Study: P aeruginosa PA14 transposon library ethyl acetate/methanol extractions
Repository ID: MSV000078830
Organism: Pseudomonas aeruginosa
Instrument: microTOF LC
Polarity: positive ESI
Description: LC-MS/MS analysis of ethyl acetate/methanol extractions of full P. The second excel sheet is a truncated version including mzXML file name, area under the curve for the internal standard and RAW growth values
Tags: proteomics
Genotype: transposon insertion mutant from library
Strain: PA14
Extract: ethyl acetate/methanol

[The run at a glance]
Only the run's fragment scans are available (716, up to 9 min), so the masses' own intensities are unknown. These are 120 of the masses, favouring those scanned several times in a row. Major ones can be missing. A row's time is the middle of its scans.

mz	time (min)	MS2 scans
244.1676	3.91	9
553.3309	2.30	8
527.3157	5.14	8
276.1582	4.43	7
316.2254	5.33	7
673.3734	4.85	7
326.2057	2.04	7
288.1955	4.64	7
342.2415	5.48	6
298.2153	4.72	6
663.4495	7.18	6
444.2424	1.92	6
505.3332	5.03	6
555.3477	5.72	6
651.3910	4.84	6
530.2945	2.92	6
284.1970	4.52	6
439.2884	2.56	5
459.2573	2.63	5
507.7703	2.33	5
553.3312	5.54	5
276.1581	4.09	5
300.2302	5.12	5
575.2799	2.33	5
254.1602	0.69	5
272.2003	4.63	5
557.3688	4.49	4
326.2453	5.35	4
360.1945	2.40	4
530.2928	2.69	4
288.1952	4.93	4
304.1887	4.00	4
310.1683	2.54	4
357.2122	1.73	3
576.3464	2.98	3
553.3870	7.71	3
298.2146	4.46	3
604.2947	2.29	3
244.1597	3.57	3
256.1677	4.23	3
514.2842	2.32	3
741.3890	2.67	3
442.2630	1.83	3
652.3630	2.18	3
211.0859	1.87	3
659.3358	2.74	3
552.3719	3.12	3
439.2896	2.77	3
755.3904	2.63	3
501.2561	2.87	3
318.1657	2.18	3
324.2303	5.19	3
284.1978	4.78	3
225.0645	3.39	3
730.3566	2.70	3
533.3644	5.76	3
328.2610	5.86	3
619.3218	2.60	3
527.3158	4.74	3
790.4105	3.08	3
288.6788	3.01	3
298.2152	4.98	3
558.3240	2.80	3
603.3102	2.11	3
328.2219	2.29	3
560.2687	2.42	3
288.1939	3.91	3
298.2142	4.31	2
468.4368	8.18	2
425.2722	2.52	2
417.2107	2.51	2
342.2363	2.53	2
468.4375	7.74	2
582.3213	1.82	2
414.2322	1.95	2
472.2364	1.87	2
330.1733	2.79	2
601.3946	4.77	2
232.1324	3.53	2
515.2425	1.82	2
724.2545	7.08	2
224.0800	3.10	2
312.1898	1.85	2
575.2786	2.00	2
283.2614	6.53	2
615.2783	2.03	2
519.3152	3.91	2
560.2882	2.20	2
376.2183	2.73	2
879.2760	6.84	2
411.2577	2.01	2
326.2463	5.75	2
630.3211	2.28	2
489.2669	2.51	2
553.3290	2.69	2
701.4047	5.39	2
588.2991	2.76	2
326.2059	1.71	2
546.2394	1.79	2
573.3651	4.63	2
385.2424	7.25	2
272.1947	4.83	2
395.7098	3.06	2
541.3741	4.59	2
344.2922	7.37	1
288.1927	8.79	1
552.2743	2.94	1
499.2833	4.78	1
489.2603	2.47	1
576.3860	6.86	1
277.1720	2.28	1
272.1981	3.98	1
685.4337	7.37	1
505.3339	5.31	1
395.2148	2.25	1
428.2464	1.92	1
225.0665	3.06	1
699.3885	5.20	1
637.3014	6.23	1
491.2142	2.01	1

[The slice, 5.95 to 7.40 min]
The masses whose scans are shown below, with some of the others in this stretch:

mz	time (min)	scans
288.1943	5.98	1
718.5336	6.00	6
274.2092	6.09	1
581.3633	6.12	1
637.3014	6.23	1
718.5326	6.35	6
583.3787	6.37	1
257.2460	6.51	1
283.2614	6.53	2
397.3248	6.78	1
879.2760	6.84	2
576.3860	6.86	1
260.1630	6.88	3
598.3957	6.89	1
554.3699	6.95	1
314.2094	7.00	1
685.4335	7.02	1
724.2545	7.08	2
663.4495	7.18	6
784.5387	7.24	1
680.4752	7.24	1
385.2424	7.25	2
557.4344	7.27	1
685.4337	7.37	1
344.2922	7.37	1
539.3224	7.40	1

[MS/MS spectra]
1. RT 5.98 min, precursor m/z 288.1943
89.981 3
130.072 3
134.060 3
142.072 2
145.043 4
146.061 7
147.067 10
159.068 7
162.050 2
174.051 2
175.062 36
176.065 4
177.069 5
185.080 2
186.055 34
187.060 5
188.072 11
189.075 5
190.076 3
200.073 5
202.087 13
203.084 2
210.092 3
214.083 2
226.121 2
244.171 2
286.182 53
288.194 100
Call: Best ion formula, uncertain: C18H26NO2+.

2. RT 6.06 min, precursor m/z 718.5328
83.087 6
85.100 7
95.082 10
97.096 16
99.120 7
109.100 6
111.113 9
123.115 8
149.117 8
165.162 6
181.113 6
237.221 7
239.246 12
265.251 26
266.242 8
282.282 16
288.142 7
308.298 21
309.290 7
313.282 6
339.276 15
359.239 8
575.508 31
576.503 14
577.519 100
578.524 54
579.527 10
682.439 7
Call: C39H77NO8P+; most likely C39H76NO8P as [M+H]+. No structure assigned. (p = 0.94).
Peak formulas, by exact mass:
  578.524 C33H73NO4P+
  577.519 C37H69O4+
  575.508 C37H67O4+
  308.298 C20H38NO+
  282.282 C18H36NO+
  265.251 C18H33O+
  237.221 C16H29O+
  165.162 C12H21+
  149.117 C7H17O3+
  123.115 C9H15+
  109.100 C8H13+
  85.100 C6H13+
  83.087 C6H11+

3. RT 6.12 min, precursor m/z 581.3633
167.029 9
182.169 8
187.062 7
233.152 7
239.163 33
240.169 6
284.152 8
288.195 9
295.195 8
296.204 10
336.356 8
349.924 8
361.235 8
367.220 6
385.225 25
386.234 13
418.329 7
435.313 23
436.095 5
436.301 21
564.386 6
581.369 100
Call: C30H54NaO9+; most likely C30H54O9 as [M+Na]+. No structure assigned. (p = 0.88). Class: Fatty Acyls. A better scan would help confirm this.
Peak formulas, by exact mass:
  581.369 precursor
  385.225 C20H33O7+
  361.235 C20H34NaO4+
  187.062 C8H11O5+
Candidates for C30H54O9 [M+Na]+, with the chance of each:
  CCCCCCCC=CC(CC(=O)O)OC(=O)CC(CCCCCCCCC)OC1OC(C)C(O)C(O)C1O (in silico) 11%
  CCCCCCC=CCCCC(CC(=O)OC(CCCCCCC)CC(=O)O)OC1OC(C)C(O)C(O)C1O 4%
  something else 85%

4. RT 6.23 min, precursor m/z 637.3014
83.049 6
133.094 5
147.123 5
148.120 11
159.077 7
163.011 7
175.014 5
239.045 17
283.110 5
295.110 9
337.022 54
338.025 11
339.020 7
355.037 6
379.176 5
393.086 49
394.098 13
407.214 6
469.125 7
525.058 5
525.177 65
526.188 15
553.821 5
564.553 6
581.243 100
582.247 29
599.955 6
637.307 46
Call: Best ion formula, uncertain: C33H51O8P2+. (p = 0.58).
Peak formulas, by exact mass:
  637.307 precursor
  581.243 C29H43O8P2+ (C4H8 lost)
  525.177 C25H35O8P2+
  393.086 C15H23O8P2+
  175.014 C6H8O4P+
  83.049 C5H7O+
Candidates for C33H50O8P2 [M+H]+, with the chance of each:
  CC(C)(C)c1ccc(OP2(=O)OCC3(CO2)COP(=O)(Oc2ccc(C(C)(C)C)cc2C(C)(C)C)OC3)c(C(C)(C)C)c1 47%
  something else 53%

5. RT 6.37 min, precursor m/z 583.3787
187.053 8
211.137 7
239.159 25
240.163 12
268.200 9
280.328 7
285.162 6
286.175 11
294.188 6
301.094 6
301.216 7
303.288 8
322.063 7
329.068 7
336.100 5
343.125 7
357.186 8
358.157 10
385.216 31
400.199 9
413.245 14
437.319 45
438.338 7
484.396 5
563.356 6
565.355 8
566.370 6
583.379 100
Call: C30H56NaO9+; most likely C30H56O9 as [M+Na]+. No structure assigned. A better scan would help confirm this. (p = 0.83).
Peak formulas, by exact mass:
  583.379 precursor
  437.319 C24H46NaO5+
  385.216 C18H34NaO7+
  357.186 C16H30NaO7+
  303.288 C18H39O3+
  239.159 C12H24NaO3+
Candidates for C30H56O9 [M+Na]+, with the chance of each:
  CCCCCCCCCC(CC(=O)O)OC(=O)CC(CCCCCCCCC)OC1OC(C)C(O)C(O)C1O 40%
  something else 60%

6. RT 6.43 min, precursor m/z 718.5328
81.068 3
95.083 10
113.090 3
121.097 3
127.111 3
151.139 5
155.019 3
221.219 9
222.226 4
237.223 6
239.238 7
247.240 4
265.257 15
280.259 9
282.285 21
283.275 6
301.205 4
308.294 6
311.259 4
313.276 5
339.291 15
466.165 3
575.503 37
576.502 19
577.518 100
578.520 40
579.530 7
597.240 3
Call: C39H77NO8P+; most likely C39H76NO8P as [M+H]+. No structure assigned. (p = 0.86). Class: Glycerophospholipids. A better scan would help confirm this.
Peak formulas, by exact mass:
  577.518 C37H69O4+
  576.502 C36H66NO4+
  575.503 C37H67O4+
  339.291 C21H39O3+
  313.276 C19H37O3+
  311.259 C19H35O3+
  308.294 C20H38NO+
  239.238 C16H31O+
  237.223 C16H29O+

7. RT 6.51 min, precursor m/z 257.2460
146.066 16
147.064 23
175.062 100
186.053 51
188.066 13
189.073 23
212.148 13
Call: Best ion formula, uncertain: C16H33O2+. A better scan would help confirm this. Some main peaks are unassigned, so the spectrum may be mixed.

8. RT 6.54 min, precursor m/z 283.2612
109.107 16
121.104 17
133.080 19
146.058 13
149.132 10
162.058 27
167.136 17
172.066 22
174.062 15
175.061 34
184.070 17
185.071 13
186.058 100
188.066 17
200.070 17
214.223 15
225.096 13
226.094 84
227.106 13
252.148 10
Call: Best ion formula, uncertain: C18H35O2+. A better scan would help confirm this. Some main peaks are unassigned, so the spectrum may be mixed.

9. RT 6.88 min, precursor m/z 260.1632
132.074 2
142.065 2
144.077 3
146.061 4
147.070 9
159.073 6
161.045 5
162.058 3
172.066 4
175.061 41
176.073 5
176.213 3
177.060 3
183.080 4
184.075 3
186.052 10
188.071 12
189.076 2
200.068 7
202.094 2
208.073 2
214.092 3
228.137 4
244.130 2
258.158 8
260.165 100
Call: Tentatively 2-heptyl-3-hydroxy-4(1H)-Quinolone, CCCCCCCc1nc2ccccc2c(O)c1O or a related isomer (C16H21NO2, [M+H]+). (p = 0.58). Class: Quinolines and derivatives.
Peak formulas, by exact mass:
  244.130 C15H18NO2+ (CH4 lost)
  228.137 C15H18NO+ (CH4O lost)
  188.071 C11H10NO2+ (C5H12 lost)
  183.080 C13H11O+
  146.061 C9H8NO+
  142.065 C10H8N+
Candidates for C16H21NO2 [M+H]+, with the chance of each:
  2-heptyl-3-hydroxy-4(1H)-Quinolone, CCCCCCCc1nc2ccccc2c(O)c1O 43%
  something else 57%

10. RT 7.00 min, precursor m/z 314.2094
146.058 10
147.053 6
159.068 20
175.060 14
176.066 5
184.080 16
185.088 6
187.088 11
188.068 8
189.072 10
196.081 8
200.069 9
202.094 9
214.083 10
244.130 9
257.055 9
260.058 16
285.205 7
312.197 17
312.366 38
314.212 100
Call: Best ion formula, uncertain: C20H28NO2+. A better scan would help confirm this.

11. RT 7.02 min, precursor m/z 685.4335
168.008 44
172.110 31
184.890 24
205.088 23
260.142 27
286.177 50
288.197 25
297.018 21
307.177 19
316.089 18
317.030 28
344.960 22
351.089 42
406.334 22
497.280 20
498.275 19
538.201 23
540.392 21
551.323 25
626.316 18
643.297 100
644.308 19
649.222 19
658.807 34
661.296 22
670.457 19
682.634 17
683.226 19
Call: Ion formula C42H63NaO4P+; adduct and structure open. Another ion of the same compound would help confirm this.

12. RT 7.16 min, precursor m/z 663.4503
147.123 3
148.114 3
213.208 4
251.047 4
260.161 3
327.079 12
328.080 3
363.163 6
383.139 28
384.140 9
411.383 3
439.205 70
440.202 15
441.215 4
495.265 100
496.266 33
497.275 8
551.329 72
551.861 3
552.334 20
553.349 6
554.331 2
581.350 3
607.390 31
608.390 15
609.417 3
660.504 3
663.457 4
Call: Likely Tris(2,4-di-tert-butylphenyl)phosphate, CC(C)(C)c1ccc(OP(=O)(Oc2ccc(C(C)(C)C)cc2C(C)(C)C)Oc2ccc(C(C)(C)C)cc2C(C)(C)C)c(C(C)(C)C)c1 (C42H63O4P, [M+H]+). (p = 0.83). Class: Organic phosphoric acids and derivatives.
Peak formulas, by exact mass:
  663.457 precursor
  607.390 C38H56O4P+ (C4H8 lost)
  553.349 C34H50O4P+
  551.329 C34H48O4P+
  495.265 C30H40O4P+
  441.215 C26H34O4P+
  439.205 C26H32O4P+
  383.139 C22H24O4P+
Candidates for C42H63O4P [M+H]+, with the chance of each:
  Tris(2,4-di-tert-butylphenyl)phosphate, CC(C)(C)c1ccc(OP(=O)(Oc2ccc(C(C)(C)C)cc2C(C)(C)C)Oc2ccc(C(C)(C)C)cc2C(C)(C)C)c(C(C)(C)C)c1 83%
  something else 17%

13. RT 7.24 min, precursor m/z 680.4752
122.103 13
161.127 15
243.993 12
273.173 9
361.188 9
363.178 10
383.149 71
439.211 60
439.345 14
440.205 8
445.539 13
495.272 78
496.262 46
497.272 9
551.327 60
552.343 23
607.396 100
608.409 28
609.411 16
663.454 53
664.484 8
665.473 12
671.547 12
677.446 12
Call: Appears at about the same time as scan 12, and together they fit one molecule, C42H63O4P, as [M+H]+ there and [M+NH4]+ here. The ion is then C42H67NO4P+.

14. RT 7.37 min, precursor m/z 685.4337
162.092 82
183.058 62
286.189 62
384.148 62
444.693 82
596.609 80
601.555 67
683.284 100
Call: Ion formula C42H63NaO4P+; adduct and structure open. Another ion of the same compound would help confirm this.

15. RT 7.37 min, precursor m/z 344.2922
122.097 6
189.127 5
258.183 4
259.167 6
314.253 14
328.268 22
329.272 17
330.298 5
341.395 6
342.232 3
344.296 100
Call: Best ion formula, uncertain: C23H38NO+. A better scan would help confirm this.

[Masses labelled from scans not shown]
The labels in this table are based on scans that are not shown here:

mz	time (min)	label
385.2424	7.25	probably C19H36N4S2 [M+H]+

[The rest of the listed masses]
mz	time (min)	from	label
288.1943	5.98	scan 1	tentatively C18H26NO2+
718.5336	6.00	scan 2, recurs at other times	probably C39H76NO8P [M+H]+ (perhaps background, or a peak's tail)
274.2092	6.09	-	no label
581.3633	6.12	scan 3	probably C30H54O9 [M+Na]+
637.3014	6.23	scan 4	tentatively C33H51O8P2+
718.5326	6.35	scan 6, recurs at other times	probably C39H76NO8P [M+H]+ (perhaps background, or a peak's tail)
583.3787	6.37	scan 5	probably C30H56O9 [M+Na]+
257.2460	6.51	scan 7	tentatively C16H33O2+ (the spectrum may be mixed)
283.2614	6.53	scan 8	tentatively C18H35O2+ (the spectrum may be mixed)
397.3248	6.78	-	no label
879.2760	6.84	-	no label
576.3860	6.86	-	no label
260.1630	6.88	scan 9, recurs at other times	tentatively 2-heptyl-3-hydroxy-4(1H)-Quinolone or an isomer, C16H21NO2 [M+H]+ (perhaps background, or a peak's tail)
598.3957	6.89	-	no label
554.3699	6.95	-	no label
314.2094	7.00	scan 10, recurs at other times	tentatively C20H28NO2+ (perhaps background, or a peak's tail)
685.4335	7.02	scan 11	probably C42H63NaO4P+
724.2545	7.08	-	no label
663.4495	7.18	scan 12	likely Tris(2,4-di-tert-butylphenyl)phosphate, C42H63O4P [M+H]+, usually a lab contaminant
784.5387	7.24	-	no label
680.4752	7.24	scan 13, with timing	probably [M+NH4]+ of the molecule that gives 663.4495 (likely Tris(2,4-di-tert-butylphenyl)phosphate), usually a lab contaminant
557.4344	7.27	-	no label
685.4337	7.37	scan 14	probably C42H63NaO4P+
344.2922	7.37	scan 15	tentatively C23H38NO+
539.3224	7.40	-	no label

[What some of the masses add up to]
- At 7.18 min, 2 masses probably come from one molecule, likely Tris(2,4-di-tert-butylphenyl)phosphate (C42H63O4P), usually a lab contaminant: 663.4495 [M+H]+ and 680.4752 [M+NH4]+.